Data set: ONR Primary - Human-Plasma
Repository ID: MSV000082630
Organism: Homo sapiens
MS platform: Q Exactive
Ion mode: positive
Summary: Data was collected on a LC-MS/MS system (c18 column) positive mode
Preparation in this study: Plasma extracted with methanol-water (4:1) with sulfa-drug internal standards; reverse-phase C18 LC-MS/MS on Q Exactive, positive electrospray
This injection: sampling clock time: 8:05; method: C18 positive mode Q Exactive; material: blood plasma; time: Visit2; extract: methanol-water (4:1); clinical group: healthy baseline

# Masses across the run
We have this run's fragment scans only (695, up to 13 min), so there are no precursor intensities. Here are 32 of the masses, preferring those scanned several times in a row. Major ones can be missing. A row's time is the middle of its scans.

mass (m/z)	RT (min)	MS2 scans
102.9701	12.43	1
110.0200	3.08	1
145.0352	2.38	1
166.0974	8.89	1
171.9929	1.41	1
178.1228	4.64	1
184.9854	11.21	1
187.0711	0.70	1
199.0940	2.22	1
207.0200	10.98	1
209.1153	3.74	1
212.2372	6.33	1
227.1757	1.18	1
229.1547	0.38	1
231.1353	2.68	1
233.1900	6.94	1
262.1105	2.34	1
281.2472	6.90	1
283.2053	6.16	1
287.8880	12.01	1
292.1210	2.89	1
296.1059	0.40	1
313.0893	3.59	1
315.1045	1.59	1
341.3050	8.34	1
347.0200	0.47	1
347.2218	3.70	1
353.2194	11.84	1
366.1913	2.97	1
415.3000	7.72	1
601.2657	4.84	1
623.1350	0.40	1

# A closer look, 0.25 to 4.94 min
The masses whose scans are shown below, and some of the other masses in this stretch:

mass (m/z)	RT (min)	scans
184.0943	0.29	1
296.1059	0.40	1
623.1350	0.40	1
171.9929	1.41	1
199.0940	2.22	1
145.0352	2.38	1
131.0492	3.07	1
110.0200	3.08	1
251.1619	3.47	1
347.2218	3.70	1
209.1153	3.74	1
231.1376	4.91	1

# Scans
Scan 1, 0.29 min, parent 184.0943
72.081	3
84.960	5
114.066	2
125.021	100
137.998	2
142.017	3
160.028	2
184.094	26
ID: Precursor loses C3H9N to 125.021. [M+Na]+ of C7H15NO3; best candidate, uncertain: Carnitine, C[N+](C)(C)CC(O)CC(=O)O. Confidence 0.63.
Structure candidates for C7H16NO3 [M+Na]+, most likely first:
Carnitine, C[N+](C)(C)CC(O)CC(=O)O, p=0.63
not listed, p=0.37

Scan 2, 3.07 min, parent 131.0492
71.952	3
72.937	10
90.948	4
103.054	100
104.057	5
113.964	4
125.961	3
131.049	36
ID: Precursor loses CO to 103.054. The ion is C9H7O+. This scan alone may not settle the call. Confidence 0.98.
Structure candidates for C9H8O2 [M+H-H2O]+, most likely first:
Cinnamic acid, O=C(O)C=Cc1ccccc1, p=0.13
not listed, p=0.87

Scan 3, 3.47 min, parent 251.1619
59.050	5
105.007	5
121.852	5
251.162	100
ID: Best ion formula, uncertain: C13H24NaO3+.

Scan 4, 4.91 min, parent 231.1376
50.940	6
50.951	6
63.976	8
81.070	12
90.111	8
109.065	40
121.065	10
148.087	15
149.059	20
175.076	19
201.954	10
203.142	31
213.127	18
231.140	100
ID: Precursor loses H2O to 213.127, CO to 203.142, C4H8 to 175.076. Small ions: 121.065 C8H9O+, 109.065 C7H9O+, 81.070 C6H9+. No confident formula. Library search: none.

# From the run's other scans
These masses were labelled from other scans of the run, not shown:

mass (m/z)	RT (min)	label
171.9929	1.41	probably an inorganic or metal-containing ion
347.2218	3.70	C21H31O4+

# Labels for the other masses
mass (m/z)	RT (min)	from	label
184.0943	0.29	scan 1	tentatively Carnitine, C7H15NO3 [M+Na]+
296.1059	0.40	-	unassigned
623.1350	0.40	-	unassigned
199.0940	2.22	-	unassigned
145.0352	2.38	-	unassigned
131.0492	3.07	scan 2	probably C9H7O+
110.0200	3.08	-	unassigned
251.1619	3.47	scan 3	tentatively C13H24NaO3+
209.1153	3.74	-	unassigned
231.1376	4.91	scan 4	unassigned